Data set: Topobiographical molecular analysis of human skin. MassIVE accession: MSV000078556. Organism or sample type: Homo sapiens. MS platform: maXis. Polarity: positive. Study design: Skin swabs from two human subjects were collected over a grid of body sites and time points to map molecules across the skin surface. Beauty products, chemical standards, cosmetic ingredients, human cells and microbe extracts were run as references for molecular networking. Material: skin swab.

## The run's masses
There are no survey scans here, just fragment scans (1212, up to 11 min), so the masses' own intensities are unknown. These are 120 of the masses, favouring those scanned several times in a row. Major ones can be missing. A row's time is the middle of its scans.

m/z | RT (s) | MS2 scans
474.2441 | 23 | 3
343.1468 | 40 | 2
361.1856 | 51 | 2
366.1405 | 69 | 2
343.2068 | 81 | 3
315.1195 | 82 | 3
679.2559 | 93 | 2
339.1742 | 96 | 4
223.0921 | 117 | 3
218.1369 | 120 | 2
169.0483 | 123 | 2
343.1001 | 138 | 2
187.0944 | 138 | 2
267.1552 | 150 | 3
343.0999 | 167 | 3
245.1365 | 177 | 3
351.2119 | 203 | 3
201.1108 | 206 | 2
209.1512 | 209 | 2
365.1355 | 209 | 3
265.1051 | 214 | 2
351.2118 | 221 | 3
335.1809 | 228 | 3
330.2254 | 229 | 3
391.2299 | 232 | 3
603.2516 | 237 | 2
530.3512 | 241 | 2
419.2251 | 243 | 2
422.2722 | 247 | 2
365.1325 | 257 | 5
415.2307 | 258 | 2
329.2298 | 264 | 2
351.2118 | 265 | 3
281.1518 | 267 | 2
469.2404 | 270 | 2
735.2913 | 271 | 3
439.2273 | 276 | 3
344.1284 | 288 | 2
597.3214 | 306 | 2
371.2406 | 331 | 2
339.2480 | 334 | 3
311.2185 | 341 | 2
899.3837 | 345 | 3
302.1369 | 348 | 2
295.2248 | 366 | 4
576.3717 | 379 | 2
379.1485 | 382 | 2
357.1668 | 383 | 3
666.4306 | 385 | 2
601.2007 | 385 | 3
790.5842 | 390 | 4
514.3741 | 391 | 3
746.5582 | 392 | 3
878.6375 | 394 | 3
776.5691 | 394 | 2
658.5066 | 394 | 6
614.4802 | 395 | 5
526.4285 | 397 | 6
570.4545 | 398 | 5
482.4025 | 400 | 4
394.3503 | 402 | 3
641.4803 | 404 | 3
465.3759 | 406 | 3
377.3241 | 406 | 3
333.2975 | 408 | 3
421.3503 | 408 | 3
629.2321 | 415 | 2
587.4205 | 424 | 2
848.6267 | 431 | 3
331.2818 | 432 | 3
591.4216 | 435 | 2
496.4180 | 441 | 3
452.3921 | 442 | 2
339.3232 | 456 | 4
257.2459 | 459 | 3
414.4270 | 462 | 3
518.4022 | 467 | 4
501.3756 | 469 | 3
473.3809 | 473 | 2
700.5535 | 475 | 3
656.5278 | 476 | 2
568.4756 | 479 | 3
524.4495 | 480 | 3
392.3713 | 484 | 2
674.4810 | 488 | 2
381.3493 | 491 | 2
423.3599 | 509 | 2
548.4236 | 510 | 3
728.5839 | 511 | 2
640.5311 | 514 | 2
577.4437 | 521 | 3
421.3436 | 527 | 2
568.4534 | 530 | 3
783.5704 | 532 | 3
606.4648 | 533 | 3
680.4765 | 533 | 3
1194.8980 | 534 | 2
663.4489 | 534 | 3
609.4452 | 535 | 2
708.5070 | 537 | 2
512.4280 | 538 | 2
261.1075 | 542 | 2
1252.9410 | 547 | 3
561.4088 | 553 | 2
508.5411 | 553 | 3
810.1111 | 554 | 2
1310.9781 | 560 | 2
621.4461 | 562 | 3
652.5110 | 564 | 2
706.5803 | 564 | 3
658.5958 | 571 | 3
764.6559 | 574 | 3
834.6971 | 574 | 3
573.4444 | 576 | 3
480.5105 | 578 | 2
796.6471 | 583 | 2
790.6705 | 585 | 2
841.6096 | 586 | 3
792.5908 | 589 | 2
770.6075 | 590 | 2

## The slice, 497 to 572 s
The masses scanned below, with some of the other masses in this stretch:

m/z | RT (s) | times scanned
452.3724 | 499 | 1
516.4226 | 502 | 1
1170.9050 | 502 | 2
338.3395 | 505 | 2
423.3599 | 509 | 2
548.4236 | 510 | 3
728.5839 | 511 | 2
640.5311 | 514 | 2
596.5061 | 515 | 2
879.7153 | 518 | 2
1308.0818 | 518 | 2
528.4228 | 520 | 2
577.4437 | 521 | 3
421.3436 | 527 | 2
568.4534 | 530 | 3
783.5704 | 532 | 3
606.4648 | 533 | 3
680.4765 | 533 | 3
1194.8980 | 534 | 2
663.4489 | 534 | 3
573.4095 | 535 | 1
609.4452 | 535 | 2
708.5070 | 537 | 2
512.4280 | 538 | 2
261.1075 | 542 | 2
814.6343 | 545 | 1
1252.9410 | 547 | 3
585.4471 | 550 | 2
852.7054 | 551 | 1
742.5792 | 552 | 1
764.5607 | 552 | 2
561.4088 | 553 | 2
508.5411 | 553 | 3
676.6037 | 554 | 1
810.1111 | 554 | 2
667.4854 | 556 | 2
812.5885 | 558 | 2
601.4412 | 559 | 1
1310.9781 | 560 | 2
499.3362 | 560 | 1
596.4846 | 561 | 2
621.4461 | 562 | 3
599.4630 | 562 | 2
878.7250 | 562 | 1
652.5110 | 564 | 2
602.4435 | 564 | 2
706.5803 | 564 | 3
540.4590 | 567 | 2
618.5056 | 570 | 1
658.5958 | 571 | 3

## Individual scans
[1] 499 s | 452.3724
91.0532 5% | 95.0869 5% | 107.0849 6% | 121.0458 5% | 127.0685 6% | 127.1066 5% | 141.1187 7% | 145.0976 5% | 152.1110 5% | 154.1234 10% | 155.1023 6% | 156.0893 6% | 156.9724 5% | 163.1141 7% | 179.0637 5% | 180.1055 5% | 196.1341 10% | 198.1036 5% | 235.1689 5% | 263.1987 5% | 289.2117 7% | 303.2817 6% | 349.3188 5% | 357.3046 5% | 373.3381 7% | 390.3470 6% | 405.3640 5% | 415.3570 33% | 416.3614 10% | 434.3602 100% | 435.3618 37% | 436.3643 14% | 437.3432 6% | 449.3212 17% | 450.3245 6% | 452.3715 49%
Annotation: Tentative composition C27H50NO4+.

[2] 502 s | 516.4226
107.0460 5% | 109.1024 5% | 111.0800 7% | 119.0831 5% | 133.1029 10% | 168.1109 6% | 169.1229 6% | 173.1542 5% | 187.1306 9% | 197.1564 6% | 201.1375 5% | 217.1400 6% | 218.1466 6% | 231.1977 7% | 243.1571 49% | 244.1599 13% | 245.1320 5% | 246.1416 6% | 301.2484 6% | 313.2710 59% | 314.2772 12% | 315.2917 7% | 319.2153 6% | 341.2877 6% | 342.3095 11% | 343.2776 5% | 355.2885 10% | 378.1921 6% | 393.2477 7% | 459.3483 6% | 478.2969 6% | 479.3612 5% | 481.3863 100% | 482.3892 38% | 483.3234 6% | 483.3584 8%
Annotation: Tentative composition C29H58NO6+. This scan alone may not settle the call.
Peak formulas, by exact mass: m/z 481.3863 C29H53O5+ (H2O + NH3 lost); m/z 313.2710 C19H37O3+; m/z 243.1571 C13H23O4+; m/z 217.1400 C11H21O4+; m/z 187.1306 C10H19O3+; m/z 173.1542 C10H21O2+; m/z 169.1229 C10H17O2+; m/z 119.0831 C9H11+; m/z 111.0800 C7H11O+; m/z 109.1024 C8H13+

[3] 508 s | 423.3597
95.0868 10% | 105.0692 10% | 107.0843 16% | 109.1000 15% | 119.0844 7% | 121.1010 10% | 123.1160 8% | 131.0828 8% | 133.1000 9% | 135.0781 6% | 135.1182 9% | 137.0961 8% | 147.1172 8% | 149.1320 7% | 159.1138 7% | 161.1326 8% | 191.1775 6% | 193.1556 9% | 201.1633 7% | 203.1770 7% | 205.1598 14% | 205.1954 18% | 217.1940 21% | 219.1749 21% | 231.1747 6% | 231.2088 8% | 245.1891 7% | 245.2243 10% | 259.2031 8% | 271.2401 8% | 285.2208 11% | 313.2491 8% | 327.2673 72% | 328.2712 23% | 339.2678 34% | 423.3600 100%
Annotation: Composition C30H47O+; not identified further.
Peak formulas, by exact mass: m/z 423.3600 precursor; m/z 339.2678 C24H35O+ (C6H12 lost); m/z 327.2673 C23H35O+ (C7H12 lost); m/z 313.2491 C22H33O+ (C8H14 lost); m/z 285.2208 C20H29O+ (C10H18 lost); m/z 271.2401 C20H31+ (C10H16O lost); m/z 259.2031 C18H27O+ (C12H20 lost); m/z 245.2243 C18H29+ (C12H18O lost); m/z 245.1891 C17H25O+ (C13H22 lost); m/z 231.2088 C17H27+ (C13H20O lost); m/z 231.1747 C16H23O+ (C14H24 lost); m/z 219.1749 C15H23O+; m/z 217.1940 C16H25+; m/z 205.1954 C15H25+; m/z 205.1598 C14H21O+; m/z 203.1770 C15H23+; m/z 201.1633 C15H21+; m/z 193.1556 C13H21O+; m/z 191.1775 C14H23+; m/z 161.1326 C12H17+; m/z 149.1320 C11H17+; m/z 147.1172 C11H15+; m/z 137.0961 C9H13O+; m/z 135.0781 C9H11O+; m/z 133.1000 C10H13+; m/z 123.1160 C9H15+; m/z 121.1010 C9H13+; m/z 119.0844 C9H11+; m/z 109.1000 C8H13+; m/z 107.0843 C8H11+; m/z 105.0692 C8H9+; m/z 95.0868 C7H11+

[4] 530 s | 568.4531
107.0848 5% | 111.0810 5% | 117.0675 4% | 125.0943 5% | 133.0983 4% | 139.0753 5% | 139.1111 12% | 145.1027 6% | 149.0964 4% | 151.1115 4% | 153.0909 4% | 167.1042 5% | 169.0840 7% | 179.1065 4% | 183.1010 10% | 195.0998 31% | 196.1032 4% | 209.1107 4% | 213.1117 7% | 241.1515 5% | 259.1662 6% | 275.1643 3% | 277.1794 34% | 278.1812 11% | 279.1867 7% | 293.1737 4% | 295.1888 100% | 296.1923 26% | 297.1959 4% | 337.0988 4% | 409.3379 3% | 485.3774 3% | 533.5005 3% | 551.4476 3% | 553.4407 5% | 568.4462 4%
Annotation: C33H62NO6+; most likely C33H58O6 as [M+NH4]+. No structure assigned.
Peak formulas, by exact mass: m/z 295.1888 C17H27O4+; m/z 293.1737 C17H25O4+; m/z 277.1794 C17H25O3+; m/z 259.1662 C17H23O2+; m/z 213.1117 C11H17O4+; m/z 195.0998 C11H15O3+; m/z 183.1010 C10H15O3+; m/z 179.1065 C11H15O2+; m/z 169.0840 C9H13O3+; m/z 167.1042 C10H15O2+; m/z 153.0909 C9H13O2+; m/z 139.1111 C9H15O+; m/z 139.0753 C8H11O2+; m/z 125.0943 C8H13O+; m/z 111.0810 C7H11O+; m/z 107.0848 C8H11+

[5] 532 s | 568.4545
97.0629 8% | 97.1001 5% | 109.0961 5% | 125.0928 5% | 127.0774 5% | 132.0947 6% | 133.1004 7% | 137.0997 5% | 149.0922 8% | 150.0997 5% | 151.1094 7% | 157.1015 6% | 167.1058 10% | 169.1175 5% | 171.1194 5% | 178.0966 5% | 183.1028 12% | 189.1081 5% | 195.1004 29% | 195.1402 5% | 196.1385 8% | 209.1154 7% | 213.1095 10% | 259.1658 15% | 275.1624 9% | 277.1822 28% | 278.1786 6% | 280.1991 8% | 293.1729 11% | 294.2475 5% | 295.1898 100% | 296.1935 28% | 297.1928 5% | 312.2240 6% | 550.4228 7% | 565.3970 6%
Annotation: Composition C33H62NO6+; not identified further.
Peak formulas, by exact mass: m/z 295.1898 C17H27O4+; m/z 293.1729 C17H25O4+; m/z 275.1624 C17H23O3+; m/z 259.1658 C17H23O2+; m/z 213.1095 C11H17O4+; m/z 209.1154 C12H17O3+; m/z 195.1004 C11H15O3+; m/z 167.1058 C10H15O2+; m/z 157.1015 C12H13+; m/z 151.1094 C10H15O+; m/z 133.1004 C10H13+; m/z 97.1001 C7H13+; m/z 97.0629 C6H9O+

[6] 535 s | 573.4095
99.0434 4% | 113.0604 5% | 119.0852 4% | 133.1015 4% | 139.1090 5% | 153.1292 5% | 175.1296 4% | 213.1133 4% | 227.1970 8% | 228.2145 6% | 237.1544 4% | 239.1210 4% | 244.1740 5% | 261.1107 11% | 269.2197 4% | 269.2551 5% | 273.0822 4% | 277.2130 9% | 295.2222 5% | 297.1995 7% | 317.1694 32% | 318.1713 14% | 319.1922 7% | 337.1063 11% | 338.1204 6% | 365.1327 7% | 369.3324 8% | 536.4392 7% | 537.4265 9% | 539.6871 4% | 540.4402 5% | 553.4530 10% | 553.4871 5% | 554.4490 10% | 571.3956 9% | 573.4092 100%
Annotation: Appears at about the same time as scan 4, and the two masses fit one molecule, C33H58O6, as [M+NH4]+ there and [M+Na]+ here. That would make the ion C33H58NaO6+.

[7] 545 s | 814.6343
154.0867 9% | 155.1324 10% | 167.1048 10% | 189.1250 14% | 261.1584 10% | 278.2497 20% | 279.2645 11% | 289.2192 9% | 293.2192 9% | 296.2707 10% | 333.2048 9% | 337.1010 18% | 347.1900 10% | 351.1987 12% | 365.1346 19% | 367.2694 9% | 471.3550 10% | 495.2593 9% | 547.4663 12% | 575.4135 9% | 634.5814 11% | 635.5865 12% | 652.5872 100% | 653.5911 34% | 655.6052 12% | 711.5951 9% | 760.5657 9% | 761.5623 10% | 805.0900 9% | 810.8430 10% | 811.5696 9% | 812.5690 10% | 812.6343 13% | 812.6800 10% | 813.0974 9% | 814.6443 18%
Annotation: Tentatively the lipid HexCer 40:2;O4 (C46H87NO10, [M+H]+).
Peak formulas, by exact mass: m/z 814.6443 precursor; m/z 652.5872 C40H78NO5+ (C6H10O5 lost); m/z 635.5865 C41H79O4+ (C5H9NO6 lost); m/z 634.5814 C44H76NO+; m/z 575.4135 C31H59O9+; m/z 547.4663 C35H63O4+; m/z 351.1987 C16H31O8+; m/z 333.2048 C20H29O4+; m/z 279.2645 C19H35O+; m/z 189.1250 C13H17O+; m/z 167.1048 C10H15O2+; m/z 154.0867 C8H12NO2+

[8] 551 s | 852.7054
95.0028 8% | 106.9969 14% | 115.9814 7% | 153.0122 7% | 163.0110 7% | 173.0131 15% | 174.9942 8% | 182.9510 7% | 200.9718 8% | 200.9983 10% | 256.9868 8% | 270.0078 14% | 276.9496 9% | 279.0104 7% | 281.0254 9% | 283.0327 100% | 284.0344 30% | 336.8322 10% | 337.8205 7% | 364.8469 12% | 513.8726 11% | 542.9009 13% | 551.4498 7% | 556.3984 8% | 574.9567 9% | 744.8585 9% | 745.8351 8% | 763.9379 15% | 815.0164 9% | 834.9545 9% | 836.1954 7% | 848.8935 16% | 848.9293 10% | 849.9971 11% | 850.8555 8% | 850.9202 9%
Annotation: Tentative composition C54H94NO6+. This scan alone may not settle the call.

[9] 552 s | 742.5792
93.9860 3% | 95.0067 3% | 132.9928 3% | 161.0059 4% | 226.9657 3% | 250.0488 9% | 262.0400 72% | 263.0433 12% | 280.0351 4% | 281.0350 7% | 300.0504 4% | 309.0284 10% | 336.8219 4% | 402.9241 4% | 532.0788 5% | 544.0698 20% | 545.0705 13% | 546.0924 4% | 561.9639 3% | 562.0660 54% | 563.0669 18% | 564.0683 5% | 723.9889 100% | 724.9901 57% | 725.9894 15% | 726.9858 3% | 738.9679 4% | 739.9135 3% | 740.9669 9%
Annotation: Tentative composition C42H80NO9+. This scan alone may not settle the call. Some main peaks are unassigned, so the spectrum may be mixed.

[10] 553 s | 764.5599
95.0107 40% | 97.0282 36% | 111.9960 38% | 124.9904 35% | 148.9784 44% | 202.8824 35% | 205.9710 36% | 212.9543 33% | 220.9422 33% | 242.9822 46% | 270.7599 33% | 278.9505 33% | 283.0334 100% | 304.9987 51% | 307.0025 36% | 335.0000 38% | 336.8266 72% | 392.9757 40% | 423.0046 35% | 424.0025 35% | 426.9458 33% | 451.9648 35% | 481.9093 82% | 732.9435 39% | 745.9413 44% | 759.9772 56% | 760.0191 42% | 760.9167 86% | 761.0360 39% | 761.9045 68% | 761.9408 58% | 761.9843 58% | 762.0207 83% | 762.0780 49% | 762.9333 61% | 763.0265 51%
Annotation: Composition C42H79NNaO9+; not identified further. This ion alone may not settle the call.

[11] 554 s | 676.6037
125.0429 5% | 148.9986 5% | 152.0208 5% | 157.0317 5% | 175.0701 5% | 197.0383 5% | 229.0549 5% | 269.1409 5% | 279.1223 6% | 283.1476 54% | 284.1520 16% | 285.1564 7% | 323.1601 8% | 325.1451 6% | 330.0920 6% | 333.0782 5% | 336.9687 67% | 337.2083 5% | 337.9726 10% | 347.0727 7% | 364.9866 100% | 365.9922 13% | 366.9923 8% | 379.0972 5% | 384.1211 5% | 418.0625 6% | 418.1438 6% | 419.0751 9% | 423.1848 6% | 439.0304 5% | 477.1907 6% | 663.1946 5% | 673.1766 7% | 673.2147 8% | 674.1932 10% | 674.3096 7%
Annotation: Reads as inorganic or metal-containing ion. This scan alone may not settle the call.

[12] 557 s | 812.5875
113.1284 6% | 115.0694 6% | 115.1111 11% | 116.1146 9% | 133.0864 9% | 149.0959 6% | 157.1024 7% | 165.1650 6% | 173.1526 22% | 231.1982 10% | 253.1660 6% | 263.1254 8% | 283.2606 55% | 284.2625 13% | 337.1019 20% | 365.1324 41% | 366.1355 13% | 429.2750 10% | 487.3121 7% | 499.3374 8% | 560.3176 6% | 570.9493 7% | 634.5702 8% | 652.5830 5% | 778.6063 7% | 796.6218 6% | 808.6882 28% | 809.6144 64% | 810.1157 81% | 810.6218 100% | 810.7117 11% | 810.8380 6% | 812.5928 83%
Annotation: Tentative composition C45H82NO11+. This ion alone may not settle the call.

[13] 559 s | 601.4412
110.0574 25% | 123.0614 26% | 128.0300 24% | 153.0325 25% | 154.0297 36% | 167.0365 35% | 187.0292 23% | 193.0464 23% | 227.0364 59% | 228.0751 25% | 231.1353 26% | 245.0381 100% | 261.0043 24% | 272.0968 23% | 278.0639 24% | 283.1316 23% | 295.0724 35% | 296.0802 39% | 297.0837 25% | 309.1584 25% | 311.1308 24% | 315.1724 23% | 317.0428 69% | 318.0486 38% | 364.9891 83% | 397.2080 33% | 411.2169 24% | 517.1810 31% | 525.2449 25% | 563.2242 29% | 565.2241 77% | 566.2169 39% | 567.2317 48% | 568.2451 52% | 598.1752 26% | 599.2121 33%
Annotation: Composition C35H62NaO6+; not identified further. This ion alone may not settle the call.

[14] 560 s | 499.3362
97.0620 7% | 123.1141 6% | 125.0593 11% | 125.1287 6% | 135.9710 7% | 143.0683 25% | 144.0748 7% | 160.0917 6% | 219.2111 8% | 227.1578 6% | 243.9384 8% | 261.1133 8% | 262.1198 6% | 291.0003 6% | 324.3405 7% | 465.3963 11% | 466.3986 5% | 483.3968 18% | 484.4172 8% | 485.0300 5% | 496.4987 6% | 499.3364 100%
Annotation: Composition C29H48NaO5+; not identified further. This ion alone may not settle the call.

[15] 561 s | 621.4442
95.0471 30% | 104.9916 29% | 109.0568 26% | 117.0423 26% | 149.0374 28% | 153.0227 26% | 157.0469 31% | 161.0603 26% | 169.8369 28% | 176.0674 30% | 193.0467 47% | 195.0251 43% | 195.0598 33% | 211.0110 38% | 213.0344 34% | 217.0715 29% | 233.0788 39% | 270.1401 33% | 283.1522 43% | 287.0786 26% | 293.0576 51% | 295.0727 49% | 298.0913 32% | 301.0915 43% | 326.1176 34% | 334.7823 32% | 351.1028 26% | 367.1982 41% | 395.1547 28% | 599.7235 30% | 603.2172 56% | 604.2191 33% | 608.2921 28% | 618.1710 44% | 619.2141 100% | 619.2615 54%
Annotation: Tentative composition C38H62NaO5+. This ion alone may not settle the call.

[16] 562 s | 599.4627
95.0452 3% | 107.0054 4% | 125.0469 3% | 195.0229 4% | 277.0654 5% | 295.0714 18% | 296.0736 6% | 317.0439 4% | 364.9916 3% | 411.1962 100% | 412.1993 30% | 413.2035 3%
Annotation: Tentative composition C38H63O5+. This scan alone may not settle the call. Some main peaks are unassigned, so the spectrum may be mixed.

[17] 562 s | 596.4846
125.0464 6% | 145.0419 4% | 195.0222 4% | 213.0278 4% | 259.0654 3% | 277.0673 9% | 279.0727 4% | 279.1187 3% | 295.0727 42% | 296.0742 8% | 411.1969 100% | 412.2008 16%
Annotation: Composition C35H66NO6+; not identified further. This scan alone may not settle the call. Some main peaks are unassigned, so the spectrum may be mixed.

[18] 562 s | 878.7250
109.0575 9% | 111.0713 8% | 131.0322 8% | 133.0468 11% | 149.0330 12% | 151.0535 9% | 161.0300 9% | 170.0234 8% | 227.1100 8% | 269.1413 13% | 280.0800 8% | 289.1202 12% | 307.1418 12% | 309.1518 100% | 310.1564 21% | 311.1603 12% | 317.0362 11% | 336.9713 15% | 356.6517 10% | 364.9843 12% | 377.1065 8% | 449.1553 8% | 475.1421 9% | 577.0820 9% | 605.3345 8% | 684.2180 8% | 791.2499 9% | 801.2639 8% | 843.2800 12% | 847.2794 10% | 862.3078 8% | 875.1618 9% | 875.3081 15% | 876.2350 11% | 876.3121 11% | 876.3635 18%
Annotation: Tentative composition C56H96NO6+.

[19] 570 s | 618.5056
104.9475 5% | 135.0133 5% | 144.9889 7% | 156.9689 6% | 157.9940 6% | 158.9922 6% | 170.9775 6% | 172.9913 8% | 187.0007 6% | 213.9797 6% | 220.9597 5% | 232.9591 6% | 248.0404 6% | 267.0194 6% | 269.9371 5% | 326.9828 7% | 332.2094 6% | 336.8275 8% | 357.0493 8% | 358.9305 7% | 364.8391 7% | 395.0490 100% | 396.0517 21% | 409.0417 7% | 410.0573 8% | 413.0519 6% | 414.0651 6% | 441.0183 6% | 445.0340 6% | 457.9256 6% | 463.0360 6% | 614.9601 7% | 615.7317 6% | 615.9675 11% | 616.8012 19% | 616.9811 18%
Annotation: Tentative composition C38H68NO5+. This scan alone may not settle the call. Some main peaks are unassigned, so the spectrum may be mixed.

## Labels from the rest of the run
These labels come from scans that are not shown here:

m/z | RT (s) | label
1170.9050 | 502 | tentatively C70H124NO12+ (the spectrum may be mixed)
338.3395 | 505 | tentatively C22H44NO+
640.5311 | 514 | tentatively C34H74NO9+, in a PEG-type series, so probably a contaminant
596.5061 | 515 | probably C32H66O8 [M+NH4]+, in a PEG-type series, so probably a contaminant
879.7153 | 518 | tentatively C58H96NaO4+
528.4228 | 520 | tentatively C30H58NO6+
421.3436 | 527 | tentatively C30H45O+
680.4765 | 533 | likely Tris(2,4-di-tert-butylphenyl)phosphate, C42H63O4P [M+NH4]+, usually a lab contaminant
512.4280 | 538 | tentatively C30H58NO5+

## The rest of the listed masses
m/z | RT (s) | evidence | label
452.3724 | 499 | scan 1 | tentatively C27H50NO4+
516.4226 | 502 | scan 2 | tentatively C29H58NO6+
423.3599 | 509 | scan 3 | C30H47O+
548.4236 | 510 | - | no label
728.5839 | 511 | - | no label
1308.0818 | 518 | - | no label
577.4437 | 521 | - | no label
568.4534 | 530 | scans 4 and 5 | probably C33H58O6 [M+NH4]+
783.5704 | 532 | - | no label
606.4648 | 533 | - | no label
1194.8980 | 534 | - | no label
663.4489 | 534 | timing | probably [M+H]+ of the molecule that gives 680.4765 (likely Tris(2,4-di-tert-butylphenyl)phosphate), usually a lab contaminant
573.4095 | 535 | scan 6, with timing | probably [M+Na]+ of the molecule that gives 568.4534 (C33H58O6)
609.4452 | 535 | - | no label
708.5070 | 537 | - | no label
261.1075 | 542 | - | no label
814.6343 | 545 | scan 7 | tentatively HexCer 40:2;O4, C46H87NO10 [M+H]+
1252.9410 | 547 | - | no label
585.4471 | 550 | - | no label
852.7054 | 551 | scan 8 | tentatively C54H94NO6+
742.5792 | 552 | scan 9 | tentatively C42H80NO9+ (the spectrum may be mixed)
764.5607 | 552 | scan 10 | probably C42H79NNaO9+
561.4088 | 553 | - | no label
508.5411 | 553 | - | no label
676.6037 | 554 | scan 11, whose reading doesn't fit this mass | no label
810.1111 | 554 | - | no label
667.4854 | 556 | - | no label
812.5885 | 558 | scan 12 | tentatively C45H82NO11+
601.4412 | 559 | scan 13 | probably C35H62NaO6+
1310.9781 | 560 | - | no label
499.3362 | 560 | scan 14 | probably C29H48NaO5+
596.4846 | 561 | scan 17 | probably C35H66NO6+ (the spectrum may be mixed)
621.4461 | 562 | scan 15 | tentatively C38H62NaO5+
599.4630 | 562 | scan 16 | tentatively C38H63O5+ (the spectrum may be mixed)
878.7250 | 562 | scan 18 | tentatively C56H96NO6+
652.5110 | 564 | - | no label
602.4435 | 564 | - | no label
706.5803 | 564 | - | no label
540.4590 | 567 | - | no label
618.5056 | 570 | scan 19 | tentatively C38H68NO5+ (the spectrum may be mixed)
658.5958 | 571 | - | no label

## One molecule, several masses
- At 530 s, 2 masses probably come from one molecule, C33H58O6: 568.4534 [M+NH4]+ and 573.4095 [M+Na]+.
- At 533 s, 2 masses probably come from one molecule, likely Tris(2,4-di-tert-butylphenyl)phosphate (C42H63O4P), usually a lab contaminant: 680.4765 [M+NH4]+ and 663.4489 [M+H]+.